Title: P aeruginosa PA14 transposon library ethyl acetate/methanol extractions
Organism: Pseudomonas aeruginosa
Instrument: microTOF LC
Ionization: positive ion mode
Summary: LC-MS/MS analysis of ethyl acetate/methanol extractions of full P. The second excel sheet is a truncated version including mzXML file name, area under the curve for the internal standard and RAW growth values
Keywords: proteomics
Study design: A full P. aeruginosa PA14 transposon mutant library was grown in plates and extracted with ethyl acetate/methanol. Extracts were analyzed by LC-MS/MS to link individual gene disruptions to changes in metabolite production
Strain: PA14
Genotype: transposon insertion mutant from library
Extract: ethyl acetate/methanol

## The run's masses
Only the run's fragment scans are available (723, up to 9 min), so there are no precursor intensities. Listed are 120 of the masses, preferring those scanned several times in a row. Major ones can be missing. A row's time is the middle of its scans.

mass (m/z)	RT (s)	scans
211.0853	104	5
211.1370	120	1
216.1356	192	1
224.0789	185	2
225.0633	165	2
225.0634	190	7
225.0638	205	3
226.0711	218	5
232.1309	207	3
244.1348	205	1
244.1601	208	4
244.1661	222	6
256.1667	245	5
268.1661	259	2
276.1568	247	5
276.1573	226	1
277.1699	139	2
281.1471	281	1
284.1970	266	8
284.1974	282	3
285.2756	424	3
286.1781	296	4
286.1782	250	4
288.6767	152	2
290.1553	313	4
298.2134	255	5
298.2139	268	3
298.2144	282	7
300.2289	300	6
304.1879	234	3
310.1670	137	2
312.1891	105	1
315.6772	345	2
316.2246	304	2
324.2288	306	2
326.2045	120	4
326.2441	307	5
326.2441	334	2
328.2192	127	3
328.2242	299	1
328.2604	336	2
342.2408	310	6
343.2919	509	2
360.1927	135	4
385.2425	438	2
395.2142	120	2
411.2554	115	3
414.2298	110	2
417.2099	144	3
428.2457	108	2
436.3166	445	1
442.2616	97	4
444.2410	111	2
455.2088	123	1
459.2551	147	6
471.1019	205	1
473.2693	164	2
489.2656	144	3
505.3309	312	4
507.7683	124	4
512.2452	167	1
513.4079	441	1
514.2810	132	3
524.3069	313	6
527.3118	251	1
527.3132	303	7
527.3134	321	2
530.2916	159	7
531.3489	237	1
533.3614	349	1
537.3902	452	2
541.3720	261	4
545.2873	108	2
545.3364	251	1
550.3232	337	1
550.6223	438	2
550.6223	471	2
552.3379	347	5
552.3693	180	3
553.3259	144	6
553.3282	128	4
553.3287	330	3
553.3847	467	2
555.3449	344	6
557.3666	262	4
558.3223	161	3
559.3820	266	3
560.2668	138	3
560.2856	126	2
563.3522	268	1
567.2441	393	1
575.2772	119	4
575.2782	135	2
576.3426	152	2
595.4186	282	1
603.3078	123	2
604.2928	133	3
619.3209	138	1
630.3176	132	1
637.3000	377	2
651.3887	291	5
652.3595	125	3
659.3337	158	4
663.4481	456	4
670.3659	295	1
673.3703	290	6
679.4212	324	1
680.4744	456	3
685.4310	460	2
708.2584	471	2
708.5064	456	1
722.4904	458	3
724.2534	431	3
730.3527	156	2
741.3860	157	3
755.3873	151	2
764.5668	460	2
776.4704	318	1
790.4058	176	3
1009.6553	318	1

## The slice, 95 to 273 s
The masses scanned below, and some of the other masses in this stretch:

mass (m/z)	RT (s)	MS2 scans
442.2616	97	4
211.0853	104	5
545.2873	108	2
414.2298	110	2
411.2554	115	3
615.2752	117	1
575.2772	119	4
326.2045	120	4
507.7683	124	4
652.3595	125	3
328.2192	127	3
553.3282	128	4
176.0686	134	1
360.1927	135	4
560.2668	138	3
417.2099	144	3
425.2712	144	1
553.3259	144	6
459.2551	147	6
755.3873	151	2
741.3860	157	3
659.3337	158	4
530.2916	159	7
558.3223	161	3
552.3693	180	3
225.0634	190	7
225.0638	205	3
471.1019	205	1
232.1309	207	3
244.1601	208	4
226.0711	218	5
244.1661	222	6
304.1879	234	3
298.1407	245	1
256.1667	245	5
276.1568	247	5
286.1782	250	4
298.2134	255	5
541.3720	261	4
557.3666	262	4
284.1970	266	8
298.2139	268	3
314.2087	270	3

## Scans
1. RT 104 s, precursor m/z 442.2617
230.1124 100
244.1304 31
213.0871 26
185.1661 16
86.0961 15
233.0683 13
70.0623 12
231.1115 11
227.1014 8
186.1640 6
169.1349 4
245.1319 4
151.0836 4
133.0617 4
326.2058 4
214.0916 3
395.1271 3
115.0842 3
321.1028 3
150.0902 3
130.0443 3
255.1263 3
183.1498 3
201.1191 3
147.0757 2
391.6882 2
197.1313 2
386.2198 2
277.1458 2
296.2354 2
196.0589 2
Ion C20H36N5O6+, likely [M+H]+ of C20H35N5O6; structure open. (p = 0.96).
Chance of each structure for C20H35N5O6 [M+H]+: CCC(C)C(N)C(=O)NC(C(=O)N1CCCC1C(=O)NC(CC(N)=O)C(=O)O)C(C)C (in silico): 0.09 | CC(C)CC(N)C(=O)NC(C(=O)N1CCCC1C(=O)NC(CC(N)=O)C(=O)O)C(C)C (in silico): 0.06 | other: 0.85
Peaks: m/z 86.0961 C5H12N+ | m/z 185.1661 C10H21N2O+ | m/z 213.0871 C9H13N2O4+ | m/z 227.1014 C10H15N2O4+ | m/z 230.1124 C9H16N3O4+ | m/z 231.1115 C13H15N2O2+ | m/z 244.1304 C10H18N3O4+

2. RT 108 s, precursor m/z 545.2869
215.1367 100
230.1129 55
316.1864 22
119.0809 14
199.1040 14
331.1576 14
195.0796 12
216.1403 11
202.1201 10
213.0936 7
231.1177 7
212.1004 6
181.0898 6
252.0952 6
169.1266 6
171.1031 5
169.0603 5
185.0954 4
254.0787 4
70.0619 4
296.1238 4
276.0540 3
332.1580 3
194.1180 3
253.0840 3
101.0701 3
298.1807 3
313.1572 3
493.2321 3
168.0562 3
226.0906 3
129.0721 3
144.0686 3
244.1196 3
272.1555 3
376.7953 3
Ion C23H41N6O9+, likely [M+H]+ of C23H40N6O9; structure open. (p = 0.95). Likely class: Carboxylic acids and derivatives.
Chance of each structure for C23H40N6O9 [M+H]+: CC(C)C(NC(=O)C1CCCN1C(=O)C(NC(=O)C(CCC(N)=O)NC(=O)C(N)C(C)O)C(C)O)C(=O)O (in silico): 0.22 | other: 0.78
Peaks: m/z 119.0809 C4H11N2O2+ | m/z 169.0603 C7H9N2O3+ | m/z 171.1031 C9H15O3+ | m/z 185.0954 C13H13O+ | m/z 195.0796 C14H11O+ | m/z 199.1040 C4H15N4O5+ | m/z 230.1129 C9H16N3O4+

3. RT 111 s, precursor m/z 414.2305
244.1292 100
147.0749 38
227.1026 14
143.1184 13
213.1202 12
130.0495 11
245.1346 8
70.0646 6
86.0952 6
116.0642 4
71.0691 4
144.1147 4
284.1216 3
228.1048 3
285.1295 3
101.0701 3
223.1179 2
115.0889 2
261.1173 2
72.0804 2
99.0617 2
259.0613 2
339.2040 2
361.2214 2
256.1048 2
Ion C18H32N5O6+, likely [M+H]+ of C18H31N5O6; structure open. (p = 0.96). Likely class: Polypeptides.
Chance of each structure for C18H31N5O6 [M+H]+: CCC(C)C(NC(=O)CN)C(=O)N1CCCC1C(=O)NC(CCC(N)=O)C(=O)O (in silico): 0.11 | CC(C)CC(NC(=O)CN)C(=O)N1CCCC1C(=O)NC(CCC(N)=O)C(=O)O (in silico): 0.05 | other: 0.84
Peaks: m/z 70.0646 C4H8N+ | m/z 86.0952 C5H12N+ | m/z 130.0495 C5H8NO3+ | m/z 143.1184 C7H15N2O+ | m/z 213.1202 C5H17N4O5+ | m/z 227.1026 C10H15N2O4+ | m/z 244.1292 C10H18N3O4+

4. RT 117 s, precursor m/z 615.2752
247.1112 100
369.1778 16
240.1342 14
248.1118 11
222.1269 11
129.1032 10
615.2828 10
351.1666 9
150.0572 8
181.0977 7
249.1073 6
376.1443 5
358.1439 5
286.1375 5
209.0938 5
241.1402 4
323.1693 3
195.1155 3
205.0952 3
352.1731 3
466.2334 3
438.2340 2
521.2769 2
Ion C26H43N6O9S+, likely [M+H]+ of C26H42N6O9S; structure open. (p = 0.92). Likely class: Polypeptides.
Chance of each structure for C26H42N6O9S [M+H]+: CSCCC(NC(=O)C1CCCN1C(=O)C(CCC(=O)O)NC(=O)C(CCCCN)NC(=O)C1CCC(=O)N1)C(=O)O (in silico): 0.23 | other: 0.77
Peaks: m/z 129.1032 C6H13N2O+ | m/z 150.0572 C5H12NO2S+ | m/z 181.0977 C9H13N2O2+ | m/z 240.1342 C11H18N3O3+ | m/z 615.2828 C26H43N6O9S+ (precursor)

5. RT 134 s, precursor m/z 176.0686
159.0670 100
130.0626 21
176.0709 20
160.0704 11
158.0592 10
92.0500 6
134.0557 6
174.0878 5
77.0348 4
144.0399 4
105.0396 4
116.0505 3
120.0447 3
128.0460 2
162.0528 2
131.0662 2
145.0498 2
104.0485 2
Ion C10H10NO2+, likely [M+H]+ of C10H9NO2; structure open. (p = 0.96). Likely class: Quinolines and derivatives.
Chance of each structure for C10H9NO2 [M+H]+: 1-hydroxy-2-methylquinolin-4-one, Cc1cc(=O)c2ccccc2n1O: 0.46 | other: 0.54
Peaks: m/z 92.0500 C6H6N+ | m/z 158.0592 C10H8NO+ | m/z 176.0709 C10H10NO2+ (precursor)

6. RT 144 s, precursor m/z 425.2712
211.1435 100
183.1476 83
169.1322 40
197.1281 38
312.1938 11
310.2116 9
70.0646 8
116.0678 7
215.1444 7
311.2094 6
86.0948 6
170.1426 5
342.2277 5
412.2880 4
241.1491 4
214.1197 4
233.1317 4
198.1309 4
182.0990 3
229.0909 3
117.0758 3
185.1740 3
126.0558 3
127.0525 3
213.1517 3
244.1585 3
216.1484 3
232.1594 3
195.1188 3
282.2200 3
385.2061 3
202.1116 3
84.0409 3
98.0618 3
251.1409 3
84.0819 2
Ion C21H37N4O5+, likely [M+H]+ of C21H36N4O5; structure open. (p = 0.96).
Chance of each structure for C21H36N4O5 [M+H]+: CC(C)CC(N)C(=O)N1CCCC1C(=O)NC(C(=O)N1CCCC1C(=O)O)C(C)C (in silico): 0.14 | CCC(C)C(N)C(=O)N1CCCC1C(=O)NC(C(=O)N1CCCC1C(=O)O)C(C)C (in silico): 0.04 | other: 0.82
Peaks: m/z 70.0646 C4H8N+ | m/z 86.0948 C5H12N+ | m/z 169.1322 C9H17N2O+ | m/z 183.1476 C10H19N2O+ | m/z 197.1281 C10H17N2O2+ | m/z 211.1435 C11H19N2O2+ | m/z 215.1444 C15H19O+ | m/z 241.1491 C7H21N4O5+ | m/z 310.2116 C16H28N3O3+ | m/z 342.2277 C18H32NO5+

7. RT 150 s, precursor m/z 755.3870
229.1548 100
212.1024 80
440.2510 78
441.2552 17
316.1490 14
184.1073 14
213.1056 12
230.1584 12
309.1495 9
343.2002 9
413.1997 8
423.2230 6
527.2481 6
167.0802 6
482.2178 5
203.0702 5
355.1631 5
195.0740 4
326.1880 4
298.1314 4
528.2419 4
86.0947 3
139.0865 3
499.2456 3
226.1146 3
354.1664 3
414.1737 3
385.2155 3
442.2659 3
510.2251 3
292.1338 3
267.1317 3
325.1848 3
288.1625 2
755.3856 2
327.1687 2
Ion C33H55N8O12+, likely [M+H]+ of C33H54N8O12; structure open. (p = 0.98).
Peaks: m/z 184.1073 C8H14N3O2+ | m/z 203.0702 C12H11O3+ | m/z 212.1024 C9H14N3O3+ | m/z 229.1548 C11H21N2O3+ | m/z 755.3856 C33H55N8O12+ (precursor)

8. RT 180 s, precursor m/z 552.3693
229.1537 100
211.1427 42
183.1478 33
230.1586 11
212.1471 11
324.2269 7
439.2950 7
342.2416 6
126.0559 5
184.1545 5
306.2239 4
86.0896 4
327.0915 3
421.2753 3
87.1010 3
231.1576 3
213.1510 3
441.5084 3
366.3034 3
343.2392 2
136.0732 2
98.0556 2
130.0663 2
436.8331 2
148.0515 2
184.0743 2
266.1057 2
Ion C28H50N5O6+, likely [M+H]+ of C28H49N5O6; structure open. (p = 0.94).
Chance of each structure for C28H49N5O6 [M+H]+: CC(C)CC(N)C(=O)N1CCCC1C(=O)NC(CC(C)C)C(=O)N1CCCC1C(=O)NC(CC(C)C)C(=O)O: 0.33 | CCC(C)C(N)C(=O)N1CCCC1C(=O)NC(C(=O)N1CCCC1C(=O)NC(C(=O)O)C(C)CC)C(C)CC (in silico): 0.10 | other: 0.57
Peaks: m/z 126.0559 C6H8NO2+ | m/z 184.1545 C8H18N5+ | m/z 229.1537 C11H21N2O3+ | m/z 306.2239 C15H32NO5+

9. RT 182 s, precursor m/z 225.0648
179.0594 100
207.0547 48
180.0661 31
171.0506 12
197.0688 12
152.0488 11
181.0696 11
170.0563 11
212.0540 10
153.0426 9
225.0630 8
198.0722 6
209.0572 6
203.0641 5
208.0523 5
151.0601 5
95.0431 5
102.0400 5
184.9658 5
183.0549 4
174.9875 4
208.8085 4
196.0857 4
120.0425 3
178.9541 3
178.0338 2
Best structure, with high confidence: phenazine-1-carboxylic acid, O=C(O)c1cccc2nc3ccccc3nc12 (C13H8N2O2, [M+H]+). (p = 0.94).
Chance of each structure for C13H8N2O2 [M+H]+: phenazine-1-carboxylic acid, O=C(O)c1cccc2nc3ccccc3nc12: 0.94 | other: 0.06
Peaks: m/z 152.0488 C11H6N+ | m/z 179.0594 C12H7N2+ | m/z 183.0549 C11H7N2O+ | m/z 197.0688 C12H9N2O+ | m/z 207.0547 C13H7N2O+

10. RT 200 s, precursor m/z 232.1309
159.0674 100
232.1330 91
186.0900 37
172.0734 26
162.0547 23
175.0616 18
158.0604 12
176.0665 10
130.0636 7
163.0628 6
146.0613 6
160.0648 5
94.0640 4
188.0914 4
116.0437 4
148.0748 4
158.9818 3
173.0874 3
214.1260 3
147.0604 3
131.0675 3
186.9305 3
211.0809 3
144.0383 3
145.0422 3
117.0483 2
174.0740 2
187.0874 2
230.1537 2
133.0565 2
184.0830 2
Ion C14H18NO2+, likely [M+H]+ of C14H17NO2; structure open. (p = 0.96).
Chance of each structure for C14H17NO2 [M+H]+: 1-hydroxy-2-pentylquinolin-4-one, CCCCCc1cc(=O)c2ccccc2n1O: 0.50 | other: 0.50
Peaks: m/z 94.0640 C6H8N+ | m/z 130.0636 C9H8N+ | m/z 146.0613 C9H8NO+ | m/z 158.0604 C10H8NO+ | m/z 162.0547 C9H8NO2+ | m/z 186.0900 C12H12NO+ | m/z 232.1330 C14H18NO2+ (precursor)

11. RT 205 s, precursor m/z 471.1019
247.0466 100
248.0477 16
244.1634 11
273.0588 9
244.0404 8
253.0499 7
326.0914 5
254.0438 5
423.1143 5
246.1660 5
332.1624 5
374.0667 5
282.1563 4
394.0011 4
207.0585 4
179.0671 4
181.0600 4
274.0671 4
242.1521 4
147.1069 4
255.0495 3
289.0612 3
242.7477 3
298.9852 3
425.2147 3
Composition C26H16N4NaO4+; not identified further. (p = 0.98)

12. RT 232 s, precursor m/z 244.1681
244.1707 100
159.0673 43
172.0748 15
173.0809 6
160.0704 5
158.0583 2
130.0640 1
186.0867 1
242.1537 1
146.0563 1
Best structure, with high confidence: HHQ, CCCCCCCc1cc(=O)c2ccccc2[nH]1 (C16H21NO, [M+H]+). (p = 1.00).
Chance of each structure for C16H21NO [M+H]+: HHQ, CCCCCCCc1cc(=O)c2ccccc2[nH]1: 1.00 | other: 0.00
Peaks: m/z 158.0583 C10H8NO+ (*Cc1cc(=O)c2ccccc2[nH]1) | m/z 172.0748 C11H10NO+ (*CCc1cc(=O)c2ccccc2[nH]1) | m/z 244.1707 C16H22NO+ (precursor)

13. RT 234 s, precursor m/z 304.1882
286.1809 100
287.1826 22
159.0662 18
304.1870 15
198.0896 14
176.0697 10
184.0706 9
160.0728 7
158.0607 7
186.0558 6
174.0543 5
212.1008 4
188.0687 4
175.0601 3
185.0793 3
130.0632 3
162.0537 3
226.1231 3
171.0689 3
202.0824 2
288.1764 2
Composition C18H26NO3+; not identified further. (p = 1.00).
Peaks: m/z 158.0607 C10H8NO+ | m/z 174.0543 C10H8NO2+ | m/z 176.0697 C10H10NO2+ | m/z 286.1809 C18H24NO2+

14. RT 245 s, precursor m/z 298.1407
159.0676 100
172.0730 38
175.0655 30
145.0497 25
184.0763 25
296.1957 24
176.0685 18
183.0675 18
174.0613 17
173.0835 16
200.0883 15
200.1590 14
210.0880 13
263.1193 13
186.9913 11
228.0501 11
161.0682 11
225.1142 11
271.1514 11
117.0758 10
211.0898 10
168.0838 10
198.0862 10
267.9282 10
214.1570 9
Ion C16H21NNaO3+, likely [M+Na]+ of C16H21NO3; structure open. Another ion of the same compound would help confirm this. (p = 0.92).
Peaks: m/z 172.0730 C9H11NNaO+ | m/z 184.0763 C12H10NO+ | m/z 210.0880 C12H13NNaO+

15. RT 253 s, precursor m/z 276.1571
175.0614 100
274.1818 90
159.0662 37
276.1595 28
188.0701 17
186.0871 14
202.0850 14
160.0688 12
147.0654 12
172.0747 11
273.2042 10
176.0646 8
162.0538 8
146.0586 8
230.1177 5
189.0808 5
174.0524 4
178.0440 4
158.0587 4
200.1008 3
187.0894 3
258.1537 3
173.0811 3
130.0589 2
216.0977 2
Comes out with scan 14, and the two masses fit one molecule, C16H21NO3, as [M+Na]+ there and [M+H]+ here. The ion is then C16H22NO3+.
Peaks: m/z 146.0586 C9H8NO+ | m/z 162.0538 C9H8NO2+ | m/z 172.0747 C11H10NO+ | m/z 188.0701 C11H10NO2+ | m/z 202.0850 C12H12NO2+ | m/z 230.1177 C14H16NO2+ | m/z 276.1595 C16H22NO3+ (precursor)

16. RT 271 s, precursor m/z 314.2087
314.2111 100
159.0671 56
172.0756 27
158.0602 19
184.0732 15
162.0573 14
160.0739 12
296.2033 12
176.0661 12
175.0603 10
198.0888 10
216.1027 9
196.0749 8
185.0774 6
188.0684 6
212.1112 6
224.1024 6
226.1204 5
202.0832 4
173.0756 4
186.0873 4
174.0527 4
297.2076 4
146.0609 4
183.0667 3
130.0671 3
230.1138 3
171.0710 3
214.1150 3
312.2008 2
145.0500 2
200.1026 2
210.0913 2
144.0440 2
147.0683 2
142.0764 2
Ion C20H28NO2+, likely [M+H]+ of C20H27NO2; structure open. (p = 0.91). Likely class: Quinolines and derivatives.
Peaks: m/z 146.0609 C9H8NO+ | m/z 158.0602 C10H8NO+ | m/z 160.0739 C10H10NO+ | m/z 172.0756 C11H10NO+ | m/z 188.0684 C11H10NO2+ | m/z 216.1027 C13H14NO2+ | m/z 226.1204 C15H16NO+ | m/z 296.2033 C20H26NO+ | m/z 314.2111 C20H28NO2+ (precursor)

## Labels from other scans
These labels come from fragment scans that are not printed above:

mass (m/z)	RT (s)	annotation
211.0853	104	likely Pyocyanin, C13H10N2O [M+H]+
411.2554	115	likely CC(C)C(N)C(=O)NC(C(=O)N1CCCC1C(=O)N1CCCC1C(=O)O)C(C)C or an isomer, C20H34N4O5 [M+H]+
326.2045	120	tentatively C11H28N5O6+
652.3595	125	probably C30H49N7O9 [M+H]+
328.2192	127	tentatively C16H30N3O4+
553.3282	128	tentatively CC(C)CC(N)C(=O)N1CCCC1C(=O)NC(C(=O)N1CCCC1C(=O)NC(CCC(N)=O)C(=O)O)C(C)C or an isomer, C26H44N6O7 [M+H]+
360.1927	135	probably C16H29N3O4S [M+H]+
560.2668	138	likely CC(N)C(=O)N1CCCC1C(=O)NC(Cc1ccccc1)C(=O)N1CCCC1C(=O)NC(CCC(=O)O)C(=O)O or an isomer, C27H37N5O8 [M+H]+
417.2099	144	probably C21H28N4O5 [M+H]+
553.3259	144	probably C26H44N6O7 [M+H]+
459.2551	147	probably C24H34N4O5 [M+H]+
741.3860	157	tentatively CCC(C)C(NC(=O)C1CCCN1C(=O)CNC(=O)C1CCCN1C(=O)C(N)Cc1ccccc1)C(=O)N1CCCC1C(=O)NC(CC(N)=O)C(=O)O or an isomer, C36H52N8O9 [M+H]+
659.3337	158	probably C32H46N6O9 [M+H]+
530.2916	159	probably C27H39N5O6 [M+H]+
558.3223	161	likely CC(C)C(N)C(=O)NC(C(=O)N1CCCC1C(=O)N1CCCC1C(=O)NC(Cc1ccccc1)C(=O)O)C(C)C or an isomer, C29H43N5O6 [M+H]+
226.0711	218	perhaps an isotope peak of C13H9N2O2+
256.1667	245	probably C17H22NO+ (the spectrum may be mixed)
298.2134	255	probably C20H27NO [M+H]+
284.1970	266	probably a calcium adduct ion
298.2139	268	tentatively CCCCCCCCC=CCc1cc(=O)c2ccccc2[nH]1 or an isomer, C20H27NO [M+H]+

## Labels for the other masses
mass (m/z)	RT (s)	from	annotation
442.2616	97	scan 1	probably C20H35N5O6 [M+H]+
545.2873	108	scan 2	probably C23H40N6O9 [M+H]+
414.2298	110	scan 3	probably C18H31N5O6 [M+H]+
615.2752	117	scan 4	probably C26H42N6O9S [M+H]+
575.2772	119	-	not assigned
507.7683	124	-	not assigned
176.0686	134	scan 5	probably C10H9NO2 [M+H]+
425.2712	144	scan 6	probably C21H36N4O5 [M+H]+
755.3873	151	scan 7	probably C33H54N8O12 [M+H]+
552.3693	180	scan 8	probably C28H49N5O6 [M+H]+
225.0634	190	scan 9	phenazine-1-carboxylic acid, C13H8N2O2 [M+H]+
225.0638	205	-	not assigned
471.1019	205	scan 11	C26H16N4NaO4+
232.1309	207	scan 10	probably C14H17NO2 [M+H]+
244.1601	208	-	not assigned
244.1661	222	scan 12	HHQ, C16H21NO [M+H]+
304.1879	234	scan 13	C18H26NO3+
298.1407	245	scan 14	probably C16H21NO3 [M+Na]+
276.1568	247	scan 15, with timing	probably [M+H]+ of the molecule that gives 298.1407 (C16H21NO3)
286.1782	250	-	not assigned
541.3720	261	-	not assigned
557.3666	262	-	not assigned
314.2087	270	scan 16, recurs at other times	probably C20H27NO2 [M+H]+ (perhaps background, or a peak's tail)

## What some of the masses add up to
- At 245 s, 2 masses probably come from one molecule, C16H21NO3: 298.1407 [M+Na]+ and 276.1568 [M+H]+.